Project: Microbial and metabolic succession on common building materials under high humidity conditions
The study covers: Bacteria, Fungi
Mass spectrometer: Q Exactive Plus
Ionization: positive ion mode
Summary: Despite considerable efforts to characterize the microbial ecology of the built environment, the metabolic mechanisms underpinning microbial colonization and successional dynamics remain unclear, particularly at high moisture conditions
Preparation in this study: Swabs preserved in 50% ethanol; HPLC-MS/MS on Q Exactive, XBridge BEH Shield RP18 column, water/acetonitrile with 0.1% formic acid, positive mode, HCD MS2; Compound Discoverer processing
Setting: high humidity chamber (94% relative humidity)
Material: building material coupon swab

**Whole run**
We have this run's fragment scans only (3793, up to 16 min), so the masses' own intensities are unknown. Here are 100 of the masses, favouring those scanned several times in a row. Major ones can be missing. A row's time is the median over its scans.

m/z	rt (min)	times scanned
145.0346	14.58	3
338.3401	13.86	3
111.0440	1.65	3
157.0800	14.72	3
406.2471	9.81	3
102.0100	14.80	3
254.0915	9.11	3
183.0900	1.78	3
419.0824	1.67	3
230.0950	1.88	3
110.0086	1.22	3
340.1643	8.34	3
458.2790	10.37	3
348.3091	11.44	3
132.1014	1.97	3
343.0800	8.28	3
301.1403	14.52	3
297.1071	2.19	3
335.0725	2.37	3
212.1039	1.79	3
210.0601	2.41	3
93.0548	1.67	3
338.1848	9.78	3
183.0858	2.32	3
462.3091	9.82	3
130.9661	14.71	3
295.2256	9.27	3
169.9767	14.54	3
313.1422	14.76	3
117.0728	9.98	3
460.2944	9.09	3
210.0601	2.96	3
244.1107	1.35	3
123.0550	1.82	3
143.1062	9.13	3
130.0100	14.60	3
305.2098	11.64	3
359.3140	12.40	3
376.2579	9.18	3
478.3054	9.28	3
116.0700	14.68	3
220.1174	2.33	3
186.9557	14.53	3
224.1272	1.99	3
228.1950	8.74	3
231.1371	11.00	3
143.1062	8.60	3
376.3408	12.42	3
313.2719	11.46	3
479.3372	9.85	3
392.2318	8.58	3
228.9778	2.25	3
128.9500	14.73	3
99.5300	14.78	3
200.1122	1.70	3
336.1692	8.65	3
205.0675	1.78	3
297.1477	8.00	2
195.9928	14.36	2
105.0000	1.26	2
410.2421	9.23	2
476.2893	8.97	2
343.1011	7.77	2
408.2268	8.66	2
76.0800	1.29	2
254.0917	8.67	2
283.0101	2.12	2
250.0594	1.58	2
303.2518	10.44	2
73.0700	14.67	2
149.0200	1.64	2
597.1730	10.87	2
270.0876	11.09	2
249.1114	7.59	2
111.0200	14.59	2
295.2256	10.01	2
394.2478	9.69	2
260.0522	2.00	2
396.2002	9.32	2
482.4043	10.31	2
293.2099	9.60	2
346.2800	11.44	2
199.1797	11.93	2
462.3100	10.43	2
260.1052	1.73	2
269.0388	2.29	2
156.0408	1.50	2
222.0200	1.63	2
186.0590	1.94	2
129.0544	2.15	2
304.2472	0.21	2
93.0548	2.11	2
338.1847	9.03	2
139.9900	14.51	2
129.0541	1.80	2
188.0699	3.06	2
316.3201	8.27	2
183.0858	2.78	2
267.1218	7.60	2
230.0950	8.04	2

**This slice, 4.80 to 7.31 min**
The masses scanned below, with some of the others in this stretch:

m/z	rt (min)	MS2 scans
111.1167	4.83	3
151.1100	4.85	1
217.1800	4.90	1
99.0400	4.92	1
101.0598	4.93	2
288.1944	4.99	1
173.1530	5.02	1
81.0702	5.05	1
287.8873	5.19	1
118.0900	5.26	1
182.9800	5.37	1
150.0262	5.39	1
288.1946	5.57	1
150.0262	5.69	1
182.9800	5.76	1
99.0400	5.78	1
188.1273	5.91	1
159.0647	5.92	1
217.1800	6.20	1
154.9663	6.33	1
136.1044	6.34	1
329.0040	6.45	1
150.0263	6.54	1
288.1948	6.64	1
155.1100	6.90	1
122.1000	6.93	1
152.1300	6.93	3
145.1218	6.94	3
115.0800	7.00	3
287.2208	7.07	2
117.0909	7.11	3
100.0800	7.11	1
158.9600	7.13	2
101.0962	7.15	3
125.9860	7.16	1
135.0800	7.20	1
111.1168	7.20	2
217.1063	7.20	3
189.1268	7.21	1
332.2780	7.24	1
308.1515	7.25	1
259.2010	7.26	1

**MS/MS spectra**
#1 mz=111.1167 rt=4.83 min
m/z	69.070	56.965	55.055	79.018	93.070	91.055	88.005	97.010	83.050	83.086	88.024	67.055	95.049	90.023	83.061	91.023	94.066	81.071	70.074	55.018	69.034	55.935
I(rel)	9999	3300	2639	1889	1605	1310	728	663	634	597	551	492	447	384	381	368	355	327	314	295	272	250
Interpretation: The ion is C8H15+.
Peaks: 55.055 C4H7+ loss of C4H8; 67.055 C5H7+ loss of C3H8; 69.070 C5H9+ loss of C3H6; 83.086 C6H11+ loss of C2H4

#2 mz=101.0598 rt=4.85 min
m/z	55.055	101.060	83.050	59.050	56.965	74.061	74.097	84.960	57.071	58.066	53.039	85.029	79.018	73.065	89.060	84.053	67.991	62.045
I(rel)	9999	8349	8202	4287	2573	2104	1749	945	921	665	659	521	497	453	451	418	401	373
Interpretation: C5H9O2+; most likely C5H8O2 as [M+H]+. No structure assigned.
Candidates for C5H8O2 [M+H]+, with the chance of each: 35% Acetylacetone, CC(=O)CC(C)=O; 10% 4-Oxopentanal, CC(=O)CCC=O; 9% Glutaraldehyde, O=CCCCC=O; 46% not listed
Peaks: 53.039 C4H5+ loss of CH4O2; 55.055 C4H7+ loss of CH2O2; 57.071 C4H9+ loss of CO2; 59.050 C3H7O+ loss of C2H2O; 73.065 C4H9O+ loss of CO; 83.050 C5H7O+ loss of H2O; 85.029 C4H5O2+ loss of CH4; 101.060 C5H9O2+ (precursor)

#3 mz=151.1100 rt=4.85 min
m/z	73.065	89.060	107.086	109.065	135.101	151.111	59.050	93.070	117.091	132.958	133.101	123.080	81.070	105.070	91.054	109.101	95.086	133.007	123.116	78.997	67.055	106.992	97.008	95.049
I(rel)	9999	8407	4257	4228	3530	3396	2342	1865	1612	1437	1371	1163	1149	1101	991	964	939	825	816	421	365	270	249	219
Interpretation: The ion is C10H15O+.
Peaks: 59.050 C3H7O+ loss of C7H8; 73.065 C4H9O+ loss of C6H6; 81.070 C6H9+ loss of C4H6O; 91.054 C7H7+ loss of C3H8O; 93.070 C7H9+ loss of C3H6O; 95.086 C7H11+ loss of C3H4O; 105.070 C8H9+ loss of C2H6O; 107.086 C8H11+ loss of C2H4O; 109.065 C7H9O+ loss of C3H6; 109.101 C8H13+ loss of C2H2O; 123.080 C8H11O+ loss of C2H4; 123.116 C9H15+ loss of CO; 133.101 C10H13+ loss of H2O; 151.111 C10H15O+ (precursor)

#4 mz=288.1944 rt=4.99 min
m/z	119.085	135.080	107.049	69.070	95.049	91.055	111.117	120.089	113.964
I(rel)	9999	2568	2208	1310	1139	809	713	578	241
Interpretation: C18H26NO2+; most likely C18H22O2 as [M+NH4]+. No structure assigned. Class: Benzene and substituted derivatives.
Candidates for C18H22O2 [M+NH4]+, with the chance of each: 10% Dicumyl peroxide, CC(C)(OOC(C)(C)c1ccccc1)c1ccccc1; 90% not listed
Peaks: 69.070 C5H9+; 91.055 C7H7+; 95.049 C6H7O+; 107.049 C7H7O+; 111.117 C8H15+; 119.085 C9H11+; 135.080 C9H11O+

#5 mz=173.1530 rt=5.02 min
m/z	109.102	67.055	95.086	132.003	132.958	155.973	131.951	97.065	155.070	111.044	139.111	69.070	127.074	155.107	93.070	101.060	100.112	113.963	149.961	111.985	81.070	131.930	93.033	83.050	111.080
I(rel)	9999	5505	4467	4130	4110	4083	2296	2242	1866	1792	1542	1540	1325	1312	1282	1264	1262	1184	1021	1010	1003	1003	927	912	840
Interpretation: C10H21O2+; most likely C10H20O2 as [M+H]+. No structure assigned.

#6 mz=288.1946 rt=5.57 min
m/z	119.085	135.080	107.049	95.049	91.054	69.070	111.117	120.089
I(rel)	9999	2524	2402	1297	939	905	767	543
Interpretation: The ion is C18H26NO2+. Class: Benzene and substituted derivatives.
Peaks: 69.070 C5H9+; 91.054 C7H7+; 95.049 C6H7O+; 107.049 C7H7O+; 111.117 C8H15+; 119.085 C9H11+; 135.080 C9H11O+

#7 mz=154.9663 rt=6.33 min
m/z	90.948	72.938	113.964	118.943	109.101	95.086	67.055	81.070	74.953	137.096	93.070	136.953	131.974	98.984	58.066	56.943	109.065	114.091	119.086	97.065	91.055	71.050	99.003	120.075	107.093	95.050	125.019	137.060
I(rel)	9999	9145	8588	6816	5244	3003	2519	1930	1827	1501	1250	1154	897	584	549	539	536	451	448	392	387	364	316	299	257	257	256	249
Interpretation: Likely iron adduct ion: FeC4H5NO2+.

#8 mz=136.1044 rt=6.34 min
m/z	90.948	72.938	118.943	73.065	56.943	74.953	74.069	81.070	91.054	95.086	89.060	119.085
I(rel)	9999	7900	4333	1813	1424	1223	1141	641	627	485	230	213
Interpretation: Tentative composition C6H15O3+. What was isolated is the M+1 isotope of that ion.

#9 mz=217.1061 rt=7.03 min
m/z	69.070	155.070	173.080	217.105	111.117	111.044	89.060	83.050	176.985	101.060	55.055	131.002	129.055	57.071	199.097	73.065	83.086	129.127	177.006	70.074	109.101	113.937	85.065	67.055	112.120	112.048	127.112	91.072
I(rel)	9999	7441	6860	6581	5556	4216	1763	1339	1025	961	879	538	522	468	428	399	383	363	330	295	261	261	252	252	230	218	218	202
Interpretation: C9H14N4NaO+ fits the precursor's mass; [M+Na]+ of C9H14N4O. Structure not assigned.
Peaks: 55.055 C4H7+; 57.071 C4H9+; 69.070 C5H9+; 83.050 C5H7O+; 173.080 C7H10N4Na+ loss of C2H4O; 217.105 C9H14N4NaO+ (precursor)

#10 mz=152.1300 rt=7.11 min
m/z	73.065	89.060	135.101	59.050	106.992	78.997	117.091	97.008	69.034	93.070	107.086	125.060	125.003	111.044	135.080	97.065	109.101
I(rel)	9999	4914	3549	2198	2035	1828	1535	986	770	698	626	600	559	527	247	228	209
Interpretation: By mass alone: 107.086 C8H11+, 93.070 C7H9+.

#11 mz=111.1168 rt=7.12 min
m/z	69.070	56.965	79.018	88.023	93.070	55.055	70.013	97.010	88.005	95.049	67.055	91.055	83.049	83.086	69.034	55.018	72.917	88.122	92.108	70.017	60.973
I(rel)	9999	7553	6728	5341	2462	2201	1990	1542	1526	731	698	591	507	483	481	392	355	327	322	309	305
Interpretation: The ion is C8H15+. This scan alone may not settle the call. Much of the strong signal is not assigned to this ion.

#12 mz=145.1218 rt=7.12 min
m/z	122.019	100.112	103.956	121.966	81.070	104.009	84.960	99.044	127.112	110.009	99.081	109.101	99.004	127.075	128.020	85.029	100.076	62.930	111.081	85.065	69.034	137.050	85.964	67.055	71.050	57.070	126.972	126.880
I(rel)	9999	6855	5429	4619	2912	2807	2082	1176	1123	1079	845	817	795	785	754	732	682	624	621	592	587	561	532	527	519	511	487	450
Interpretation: C8H17O2+; most likely C8H16O2 as [M+H]+. No structure assigned. Much of the strong signal is not assigned to this ion.

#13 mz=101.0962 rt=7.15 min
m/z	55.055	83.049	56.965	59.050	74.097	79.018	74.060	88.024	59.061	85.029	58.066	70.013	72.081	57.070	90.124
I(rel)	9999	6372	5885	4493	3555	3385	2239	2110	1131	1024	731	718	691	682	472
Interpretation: Tentative composition C6H13O+. This scan alone may not settle the call.

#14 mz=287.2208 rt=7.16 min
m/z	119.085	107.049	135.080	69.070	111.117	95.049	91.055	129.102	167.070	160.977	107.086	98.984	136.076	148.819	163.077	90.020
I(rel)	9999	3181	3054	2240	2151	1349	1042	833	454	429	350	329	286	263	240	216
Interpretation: [M+H]+ of C16H30O4, probably 2,2,4-Trimethyl-1,3-pentadienol diisobutyrate, CC(C)C(=O)OCC(C)(C)C(OC(=O)C(C)C)C(C)C.
Candidates for C16H30O4 [M+H]+, with the chance of each: 80% 2,2,4-Trimethyl-1,3-pentadienol diisobutyrate, CC(C)C(=O)OCC(C)(C)C(OC(=O)C(C)C)C(C)C; 20% not listed
Peaks: 69.070 C5H9+; 91.055 C7H7+; 95.049 C6H7O+; 107.049 C7H7O+; 111.117 C8H15+; 119.085 C9H11+; 135.080 C9H11O+

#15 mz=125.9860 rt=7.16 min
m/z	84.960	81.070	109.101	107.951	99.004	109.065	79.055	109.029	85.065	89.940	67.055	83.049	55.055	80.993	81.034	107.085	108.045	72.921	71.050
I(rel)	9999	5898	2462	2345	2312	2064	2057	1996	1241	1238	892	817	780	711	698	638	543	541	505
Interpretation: Unassigned.

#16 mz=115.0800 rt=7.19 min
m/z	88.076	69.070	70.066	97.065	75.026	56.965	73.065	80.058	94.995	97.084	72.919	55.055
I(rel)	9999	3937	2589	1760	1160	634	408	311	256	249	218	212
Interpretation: Unassigned.

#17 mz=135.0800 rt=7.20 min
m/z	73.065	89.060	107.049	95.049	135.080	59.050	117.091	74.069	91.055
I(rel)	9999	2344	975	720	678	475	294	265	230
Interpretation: The ion is C9H11O+.

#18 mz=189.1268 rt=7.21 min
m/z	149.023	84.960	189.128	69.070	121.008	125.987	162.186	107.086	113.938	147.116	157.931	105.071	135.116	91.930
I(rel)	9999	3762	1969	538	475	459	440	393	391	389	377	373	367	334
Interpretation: The ion is C13H17O+. Another ion of the same compound would help confirm this. Much of the strong signal is not assigned to this ion.

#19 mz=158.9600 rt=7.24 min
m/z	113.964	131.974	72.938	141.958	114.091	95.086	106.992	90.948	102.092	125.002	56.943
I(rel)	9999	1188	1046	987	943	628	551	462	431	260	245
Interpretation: Reads as inorganic or metal-containing ion.

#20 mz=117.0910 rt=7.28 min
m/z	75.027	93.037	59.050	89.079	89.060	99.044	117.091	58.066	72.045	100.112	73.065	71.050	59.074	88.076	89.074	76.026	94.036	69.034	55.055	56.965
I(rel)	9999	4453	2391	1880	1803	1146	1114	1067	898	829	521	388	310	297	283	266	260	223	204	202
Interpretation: C6H13O2+; most likely C6H12O2 as [M+H]+. No structure assigned. Much of the strong signal is not assigned to this ion.

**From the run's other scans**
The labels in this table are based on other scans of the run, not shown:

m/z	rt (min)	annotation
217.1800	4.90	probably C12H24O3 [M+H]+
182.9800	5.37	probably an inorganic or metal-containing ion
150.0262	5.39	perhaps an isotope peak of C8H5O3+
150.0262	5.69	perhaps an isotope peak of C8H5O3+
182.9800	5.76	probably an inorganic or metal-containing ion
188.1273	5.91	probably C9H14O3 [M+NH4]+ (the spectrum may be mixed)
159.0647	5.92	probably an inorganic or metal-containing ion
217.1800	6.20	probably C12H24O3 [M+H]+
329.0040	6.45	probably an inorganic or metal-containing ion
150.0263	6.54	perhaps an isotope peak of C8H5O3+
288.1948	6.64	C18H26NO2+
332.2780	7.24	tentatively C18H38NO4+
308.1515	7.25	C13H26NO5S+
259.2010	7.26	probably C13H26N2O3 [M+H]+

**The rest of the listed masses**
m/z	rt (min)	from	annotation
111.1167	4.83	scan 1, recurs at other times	C8H15+ (perhaps background, or a peak's tail)
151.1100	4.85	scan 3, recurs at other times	C10H15O+ (perhaps background, or a peak's tail)
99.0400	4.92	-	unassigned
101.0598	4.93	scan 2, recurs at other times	probably C5H8O2 [M+H]+ (perhaps background, or a peak's tail)
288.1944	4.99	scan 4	probably C18H22O2 [M+NH4]+
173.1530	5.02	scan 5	probably C10H20O2 [M+H]+
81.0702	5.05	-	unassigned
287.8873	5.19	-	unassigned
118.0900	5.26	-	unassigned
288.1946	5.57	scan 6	C18H26NO2+
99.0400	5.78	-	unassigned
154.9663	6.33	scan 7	probably an iron adduct ion
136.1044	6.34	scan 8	perhaps an isotope peak of C6H15O3+
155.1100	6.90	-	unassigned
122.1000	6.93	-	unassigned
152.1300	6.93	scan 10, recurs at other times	unassigned (perhaps background, or a peak's tail)
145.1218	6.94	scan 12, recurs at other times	probably C8H16O2 [M+H]+ (the spectrum may be mixed) (perhaps background, or a peak's tail)
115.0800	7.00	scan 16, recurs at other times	unassigned (perhaps background, or a peak's tail)
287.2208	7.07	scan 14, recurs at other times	likely 2,2,4-Trimethyl-1,3-pentadienol diisobutyrate, C16H30O4 [M+H]+, usually a lab contaminant (perhaps background, or a peak's tail)
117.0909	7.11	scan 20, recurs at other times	probably C6H12O2 [M+H]+ (the spectrum may be mixed) (perhaps background, or a peak's tail)
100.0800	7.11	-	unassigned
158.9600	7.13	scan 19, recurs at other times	probably an inorganic or metal-containing ion (perhaps background, or a peak's tail)
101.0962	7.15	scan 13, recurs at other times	tentatively C6H13O+ (perhaps background, or a peak's tail)
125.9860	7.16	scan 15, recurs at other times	unassigned (perhaps background, or a peak's tail)
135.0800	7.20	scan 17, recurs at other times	probably C9H11O+ (perhaps background, or a peak's tail)
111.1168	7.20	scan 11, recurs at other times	probably C8H15+ (the spectrum may be mixed) (perhaps background, or a peak's tail)
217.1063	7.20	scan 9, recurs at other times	probably C9H14N4O [M+Na]+ (perhaps background, or a peak's tail)
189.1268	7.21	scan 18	probably C13H17O+ (the spectrum may be mixed)